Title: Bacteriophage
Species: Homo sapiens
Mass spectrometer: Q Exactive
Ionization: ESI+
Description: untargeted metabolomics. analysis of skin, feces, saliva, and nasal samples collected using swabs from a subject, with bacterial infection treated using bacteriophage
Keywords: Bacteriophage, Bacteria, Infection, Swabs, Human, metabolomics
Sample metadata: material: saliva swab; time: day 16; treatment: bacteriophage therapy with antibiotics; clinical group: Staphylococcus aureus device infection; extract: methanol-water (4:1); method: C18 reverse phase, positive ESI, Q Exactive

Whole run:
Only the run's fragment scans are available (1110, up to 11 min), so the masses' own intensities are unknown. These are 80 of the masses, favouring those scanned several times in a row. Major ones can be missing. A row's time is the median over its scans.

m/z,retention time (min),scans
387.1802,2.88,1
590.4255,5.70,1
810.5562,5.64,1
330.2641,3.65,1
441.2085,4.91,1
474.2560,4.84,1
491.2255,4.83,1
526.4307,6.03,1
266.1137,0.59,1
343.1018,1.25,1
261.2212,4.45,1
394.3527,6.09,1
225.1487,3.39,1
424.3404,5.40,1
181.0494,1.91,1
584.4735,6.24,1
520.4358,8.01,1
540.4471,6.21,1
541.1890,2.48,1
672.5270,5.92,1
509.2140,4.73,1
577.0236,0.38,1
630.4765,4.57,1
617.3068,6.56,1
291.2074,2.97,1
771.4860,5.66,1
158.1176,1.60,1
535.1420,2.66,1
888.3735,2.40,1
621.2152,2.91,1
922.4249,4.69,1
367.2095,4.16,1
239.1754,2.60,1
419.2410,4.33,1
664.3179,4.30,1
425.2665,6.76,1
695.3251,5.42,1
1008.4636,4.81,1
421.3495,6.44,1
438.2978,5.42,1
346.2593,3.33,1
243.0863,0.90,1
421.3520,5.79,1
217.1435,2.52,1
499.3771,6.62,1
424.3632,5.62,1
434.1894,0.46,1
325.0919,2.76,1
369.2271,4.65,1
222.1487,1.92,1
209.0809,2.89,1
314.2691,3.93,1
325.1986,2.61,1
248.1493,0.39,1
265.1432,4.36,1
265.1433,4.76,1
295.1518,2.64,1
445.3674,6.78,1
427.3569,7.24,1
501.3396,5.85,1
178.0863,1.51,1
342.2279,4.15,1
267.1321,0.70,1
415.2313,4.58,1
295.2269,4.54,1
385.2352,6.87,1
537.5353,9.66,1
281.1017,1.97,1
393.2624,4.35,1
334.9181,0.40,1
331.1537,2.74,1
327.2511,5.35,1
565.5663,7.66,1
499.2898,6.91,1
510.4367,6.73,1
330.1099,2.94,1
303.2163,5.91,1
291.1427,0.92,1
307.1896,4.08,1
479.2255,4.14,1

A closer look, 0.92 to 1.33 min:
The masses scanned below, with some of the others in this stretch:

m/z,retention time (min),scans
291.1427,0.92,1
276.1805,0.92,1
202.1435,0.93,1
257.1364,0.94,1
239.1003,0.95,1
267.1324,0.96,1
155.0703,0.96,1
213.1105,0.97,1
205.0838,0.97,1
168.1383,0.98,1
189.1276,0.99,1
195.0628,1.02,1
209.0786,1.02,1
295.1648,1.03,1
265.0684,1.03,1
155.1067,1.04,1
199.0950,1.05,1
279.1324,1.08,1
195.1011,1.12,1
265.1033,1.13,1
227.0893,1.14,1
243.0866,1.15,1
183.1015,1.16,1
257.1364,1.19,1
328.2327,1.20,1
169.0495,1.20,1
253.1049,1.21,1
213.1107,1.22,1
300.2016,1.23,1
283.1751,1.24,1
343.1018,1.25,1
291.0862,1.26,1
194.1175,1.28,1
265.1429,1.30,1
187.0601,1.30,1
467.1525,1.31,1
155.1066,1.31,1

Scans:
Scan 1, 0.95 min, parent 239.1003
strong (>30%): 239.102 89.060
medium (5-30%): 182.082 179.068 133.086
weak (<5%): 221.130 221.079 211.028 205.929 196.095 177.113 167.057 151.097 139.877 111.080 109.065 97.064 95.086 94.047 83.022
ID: Small ions: 133.086 C6H13O3+, 89.060 C4H9O2+. Candidate ion formulas, none certain: C9H16N2NaO4+ 0.09.

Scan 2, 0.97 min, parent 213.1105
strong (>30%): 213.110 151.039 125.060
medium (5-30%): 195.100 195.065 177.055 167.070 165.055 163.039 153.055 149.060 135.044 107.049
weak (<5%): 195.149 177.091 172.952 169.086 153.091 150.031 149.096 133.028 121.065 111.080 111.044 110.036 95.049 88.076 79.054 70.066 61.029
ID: Tentative composition C9H18NaO4+. This spectrum alone may not be enough to confirm it.

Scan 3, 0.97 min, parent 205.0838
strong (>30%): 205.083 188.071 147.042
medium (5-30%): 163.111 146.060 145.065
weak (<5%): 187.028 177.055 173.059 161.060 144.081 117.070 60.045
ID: Tentative composition C10H14NaO3+. This scan alone may not settle the call. Confidence 0.71.
Annotated peaks:
117.070: C9H9+
145.065: C10H9O+
147.042: C7H8NaO2+ (loss of C3H6O)
205.083: precursor
Structure candidates for C10H14O3 [M+Na]+, most likely first:
6% 2,2,6-trimethyl-7,7a-dihydro-3aH-1,3-benzodioxol-4-one, CC1=CC(=O)C2OC(C)(C)OC2C1
4% 2,2-dimethyl-4,4a,8,8a-tetrahydro-1,3-benzodioxin-5-one, CC1(C)OCC2C(=O)C=CCC2O1
4% 5-[(4S)-2,2-dimethyl-1,3-dioxolan-4-yl]penta-2,4-dienal, CC1(C)OCC(C=CC=CC=O)O1
3% 2,2,3a-trimethyl-4,7a-dihydro-1,3-benzodioxol-5-one, CC1(C)OC2C=CC(=O)CC2(C)O1
83% none of these

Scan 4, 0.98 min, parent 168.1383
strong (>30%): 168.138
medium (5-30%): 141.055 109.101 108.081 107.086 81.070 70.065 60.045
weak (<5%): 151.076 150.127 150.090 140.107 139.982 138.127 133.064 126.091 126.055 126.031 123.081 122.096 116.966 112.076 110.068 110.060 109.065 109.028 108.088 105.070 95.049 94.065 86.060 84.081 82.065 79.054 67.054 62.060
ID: Ion formula C10H18NO+; adduct and structure open. Confidence 0.98.
Annotated peaks:
60.045: C2H6NO+ (loss of C8H12)
62.060: C2H8NO+ (loss of C8H10)
67.054: C5H7+ (loss of C5H11NO)
70.065: C4H8N+ (loss of C6H10O)
79.054: C6H7+ (loss of C4H11NO)
81.070: C6H9+ (loss of C4H9NO)
82.065: C5H8N+ (loss of C5H10O)
84.081: C5H10N+ (loss of C5H8O)
86.060: C4H8NO+ (loss of C6H10)
94.065: C6H8N+ (loss of C4H10O)
95.049: C6H7O+ (loss of C4H11N)
105.070: C8H9+
107.086: C8H11+ (loss of C2H7NO)
108.081: C7H10N+ (loss of C3H8O)
109.065: C7H9O+ (loss of C3H9N)
109.101: C8H13+ (loss of C2H5NO)
110.060: C6H8NO+ (loss of C4H10)
112.076: C6H10NO+ (loss of C4H8)
122.096: C8H12N+ (loss of C2H6O)
123.081: C8H11O+ (loss of C2H7N)
126.091: C7H12NO+ (loss of C3H6)
138.127: C9H16N+ (loss of CH2O)
140.107: C8H14NO+ (loss of C2H4)
150.127: C10H16N+ (loss of H2O)
168.138: precursor

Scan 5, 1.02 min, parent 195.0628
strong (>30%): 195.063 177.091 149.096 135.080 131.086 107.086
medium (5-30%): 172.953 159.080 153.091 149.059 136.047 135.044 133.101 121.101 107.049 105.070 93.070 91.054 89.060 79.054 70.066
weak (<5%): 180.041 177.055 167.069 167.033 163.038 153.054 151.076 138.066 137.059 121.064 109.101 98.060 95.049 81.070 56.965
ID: Small ions: 138.066 C6H8N3O+, 95.049 C6H7O+, 93.070 C7H9+, 89.060 C4H9O2+, 79.054 C6H7+.

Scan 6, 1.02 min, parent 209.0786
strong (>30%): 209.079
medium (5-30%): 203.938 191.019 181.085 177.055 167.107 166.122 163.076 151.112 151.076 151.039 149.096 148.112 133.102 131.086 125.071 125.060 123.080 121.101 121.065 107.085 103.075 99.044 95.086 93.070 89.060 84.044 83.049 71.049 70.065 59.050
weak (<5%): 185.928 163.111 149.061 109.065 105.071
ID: Small ions: 125.060 C7H9O2+, 123.080 C8H11O+, 109.065 C7H9O+, 107.085 C8H11+, 103.075 C5H11O2+, 99.044 C5H7O2+, 95.086 C7H11+, 93.070 C7H9+, 89.060 C4H9O2+, 84.044 C4H6NO+, 83.049 C5H7O+, 71.049 C4H7O+, 70.065 C4H8N+, 59.050 C3H7O+.

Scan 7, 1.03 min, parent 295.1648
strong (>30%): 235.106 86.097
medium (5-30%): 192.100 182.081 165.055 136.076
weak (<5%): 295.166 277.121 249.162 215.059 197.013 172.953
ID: [M+H]+ of C15H22N2O4; a weak lead is H-Leu-Tyr-OH, CC(C)CC(N)C(=O)NC(Cc1ccc(O)cc1)C(=O)O or something close to it. Confidence 0.63.
Annotated peaks:
86.097: C5H12N+
136.076: C8H10NO+ (loss of C7H13NO3)
165.055: C9H9O3+ (loss of C6H14N2O)
182.081: C9H12NO3+ (loss of C6H11NO)
295.166: precursor

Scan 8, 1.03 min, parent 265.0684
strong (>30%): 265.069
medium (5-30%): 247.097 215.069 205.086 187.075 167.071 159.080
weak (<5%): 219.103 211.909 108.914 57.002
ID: Ion formula C11H14NaO6+; adduct and structure open. This ion alone may not settle the call.

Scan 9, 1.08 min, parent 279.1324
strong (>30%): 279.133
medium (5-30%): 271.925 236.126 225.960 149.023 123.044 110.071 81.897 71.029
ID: Tentative composition C12H20N2NaO4+. This scan alone may not settle the call. Confidence 0.80.
Annotated peaks:
123.044: C7H7O2+ (loss of C5H13N2NaO2)
149.023: C8H5O3+
236.126: C11H19NNaO3+ (loss of HNCO)
279.133: precursor
Structure candidates for C12H20N2O4 [M+Na]+, most likely first:
17% CC1CC(C(=O)NC(N)=O)(C(C)C(C)C)C(=O)O1
83% none of these

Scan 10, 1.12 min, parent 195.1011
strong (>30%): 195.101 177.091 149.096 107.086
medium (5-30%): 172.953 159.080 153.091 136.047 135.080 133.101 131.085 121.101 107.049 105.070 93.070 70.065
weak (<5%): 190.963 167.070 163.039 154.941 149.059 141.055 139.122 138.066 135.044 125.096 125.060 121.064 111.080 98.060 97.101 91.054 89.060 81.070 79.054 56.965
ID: Neutral losses: H2O to 177.091, CH2O2 to 149.096, C2H4O2 to 135.080, CH2O2 + H2O to 131.085. Small ions: 149.096 C10H13O+, 138.066 C6H8N3O+, 135.080 C9H11O+, 133.101 C10H13+, 131.085 C10H11+, 125.060 C7H9O2+, 121.101 C9H13+, 111.080 C7H11O+, 107.086 C8H11+, 107.049 C7H7O+, 105.070 C8H9+, 97.101 C7H13+, 93.070 C7H9+, 91.054 C7H7+, 89.060 C4H9O2+, 81.070 C6H9+, 79.054 C6H7+, 70.065 C4H8N+.

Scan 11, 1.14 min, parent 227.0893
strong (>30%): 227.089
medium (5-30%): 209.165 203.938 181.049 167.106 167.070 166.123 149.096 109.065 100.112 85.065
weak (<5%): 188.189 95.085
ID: Tentative composition C9H16NaO5+. This ion alone may not settle the call.

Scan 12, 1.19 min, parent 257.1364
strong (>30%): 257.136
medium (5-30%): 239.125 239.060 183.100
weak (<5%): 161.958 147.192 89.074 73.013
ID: Ion formula C11H22NaO5+; adduct and structure open. This scan alone may not settle the call.

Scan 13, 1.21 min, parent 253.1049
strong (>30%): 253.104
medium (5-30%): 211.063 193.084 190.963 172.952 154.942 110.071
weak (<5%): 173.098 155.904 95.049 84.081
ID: Neutral losses: C2H4O2 to 193.084. Small ions: 110.071 C5H8N3+, 95.049 C6H7O+, 84.081 C5H10N+.

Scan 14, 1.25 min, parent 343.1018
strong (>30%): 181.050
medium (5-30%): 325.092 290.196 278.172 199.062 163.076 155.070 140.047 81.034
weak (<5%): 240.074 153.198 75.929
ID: [M+H-H2O]+ of C15H20O10; a weak lead is COc1cc(C(=O)OCC2OC(O)C(O)C(O)C2O)cc(OC)c1O or something close to it. Confidence 0.57.
Annotated peaks:
81.034: C5H5O+
140.047: C7H8O3+•
155.070: C8H11O3+ (loss of C7H8O6)
163.076: C10H11O2+ (loss of C5H8O7)
181.050: C9H9O4+ (loss of C6H10O5)
325.092: C15H17O8+ (loss of H2O)

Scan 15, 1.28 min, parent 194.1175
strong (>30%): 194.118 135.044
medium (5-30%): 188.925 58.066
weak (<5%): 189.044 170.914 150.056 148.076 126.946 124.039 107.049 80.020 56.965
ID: [M]+ of C11H16NO2; a weak lead is (4-carboxyphenyl)methyl-trimethylazanium, C[N+](C)(C)Cc1ccc(C(=O)O)cc1 or something close to it. Confidence 0.51.
Annotated peaks:
58.066: C3H8N+ (loss of C8H8O2)
107.049: C7H7O+ (loss of C4H9NO)
135.044: C8H7O2+ (loss of C3H9N)
148.076: C9H10NO+ (loss of C2H6O)
150.056: C8H8NO2+ (loss of C3H8)
194.118: precursor
Structure candidates for C11H16NO2 [M]+, most likely first:
38% (4-carboxyphenyl)methyl-trimethylazanium, C[N+](C)(C)Cc1ccc(C(=O)O)cc1
3% (3-carboxyphenyl)methyl-trimethylazanium, C[N+](C)(C)Cc1cccc(C(=O)O)c1
59% none of these

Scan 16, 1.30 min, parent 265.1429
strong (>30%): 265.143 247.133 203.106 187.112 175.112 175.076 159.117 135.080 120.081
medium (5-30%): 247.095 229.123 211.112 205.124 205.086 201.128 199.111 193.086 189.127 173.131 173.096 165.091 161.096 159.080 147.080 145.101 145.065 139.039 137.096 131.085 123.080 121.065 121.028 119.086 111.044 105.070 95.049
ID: Neutral losses: H2O to 247.133, 2 H2O to 229.123, CH2O2 + H2O to 201.128, C6H10O4 to 119.086. Small ions: 159.117 C12H15+, 145.101 C11H13+, 139.039 C7H7O3+, 137.096 C9H13O+, 135.080 C9H11O+, 131.085 C10H11+, 123.080 C8H11O+, 121.065 C8H9O+, 120.081 C8H10N+, 119.086 C9H11+, 111.044 C6H7O2+, 105.070 C8H9+, 95.049 C6H7O+.

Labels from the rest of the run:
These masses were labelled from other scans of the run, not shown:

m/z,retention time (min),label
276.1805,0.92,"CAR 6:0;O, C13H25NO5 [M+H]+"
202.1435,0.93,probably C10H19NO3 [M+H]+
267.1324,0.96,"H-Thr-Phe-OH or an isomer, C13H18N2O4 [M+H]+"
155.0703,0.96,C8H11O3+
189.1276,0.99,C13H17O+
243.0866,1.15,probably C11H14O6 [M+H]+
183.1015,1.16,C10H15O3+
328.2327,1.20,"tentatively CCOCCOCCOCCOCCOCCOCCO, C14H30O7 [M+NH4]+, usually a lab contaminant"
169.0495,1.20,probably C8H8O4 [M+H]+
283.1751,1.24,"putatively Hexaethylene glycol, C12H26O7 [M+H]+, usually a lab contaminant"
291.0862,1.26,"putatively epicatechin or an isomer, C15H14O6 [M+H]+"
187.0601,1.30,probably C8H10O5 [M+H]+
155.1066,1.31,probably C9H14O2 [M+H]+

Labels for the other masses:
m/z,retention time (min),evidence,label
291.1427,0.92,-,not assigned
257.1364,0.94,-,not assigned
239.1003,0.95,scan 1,not assigned
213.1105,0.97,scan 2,tentatively C9H18NaO4+
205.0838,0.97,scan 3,tentatively C10H14NaO3+
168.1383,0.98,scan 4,C10H18NO+
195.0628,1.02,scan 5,not assigned
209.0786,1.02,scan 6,not assigned
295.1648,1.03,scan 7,"tentatively H-Leu-Tyr-OH or an isomer, C15H22N2O4 [M+H]+"
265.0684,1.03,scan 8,probably C11H14NaO6+
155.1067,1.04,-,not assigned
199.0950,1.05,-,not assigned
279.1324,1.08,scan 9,tentatively C12H20N2NaO4+
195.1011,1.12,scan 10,not assigned
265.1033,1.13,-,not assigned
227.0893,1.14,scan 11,tentatively C9H16NaO5+
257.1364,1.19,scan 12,probably C11H22NaO5+
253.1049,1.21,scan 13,not assigned
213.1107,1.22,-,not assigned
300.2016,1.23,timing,"probably [M+NH4]+ of the molecule that gives 283.1751 (putatively Hexaethylene glycol), usually a lab contaminant"
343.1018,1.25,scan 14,"tentatively COc1cc(C(=O)OCC2OC(O)C(O)C(O)C2O)cc(OC)c1O or an isomer, C15H20O10 [M+H-H2O]+"
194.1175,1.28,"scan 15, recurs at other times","tentatively (4-carboxyphenyl)methyl-trimethylazanium or an isomer, C11H16NO2 [M]+, usually a lab contaminant (perhaps background, or a peak's tail)"
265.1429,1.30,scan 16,not assigned
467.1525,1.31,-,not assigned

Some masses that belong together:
- At 1.24 min, 2 masses probably come from one molecule, putatively Hexaethylene glycol (C12H26O7), usually a lab contaminant: 283.1751 [M+H]+ and 300.2016 [M+NH4]+.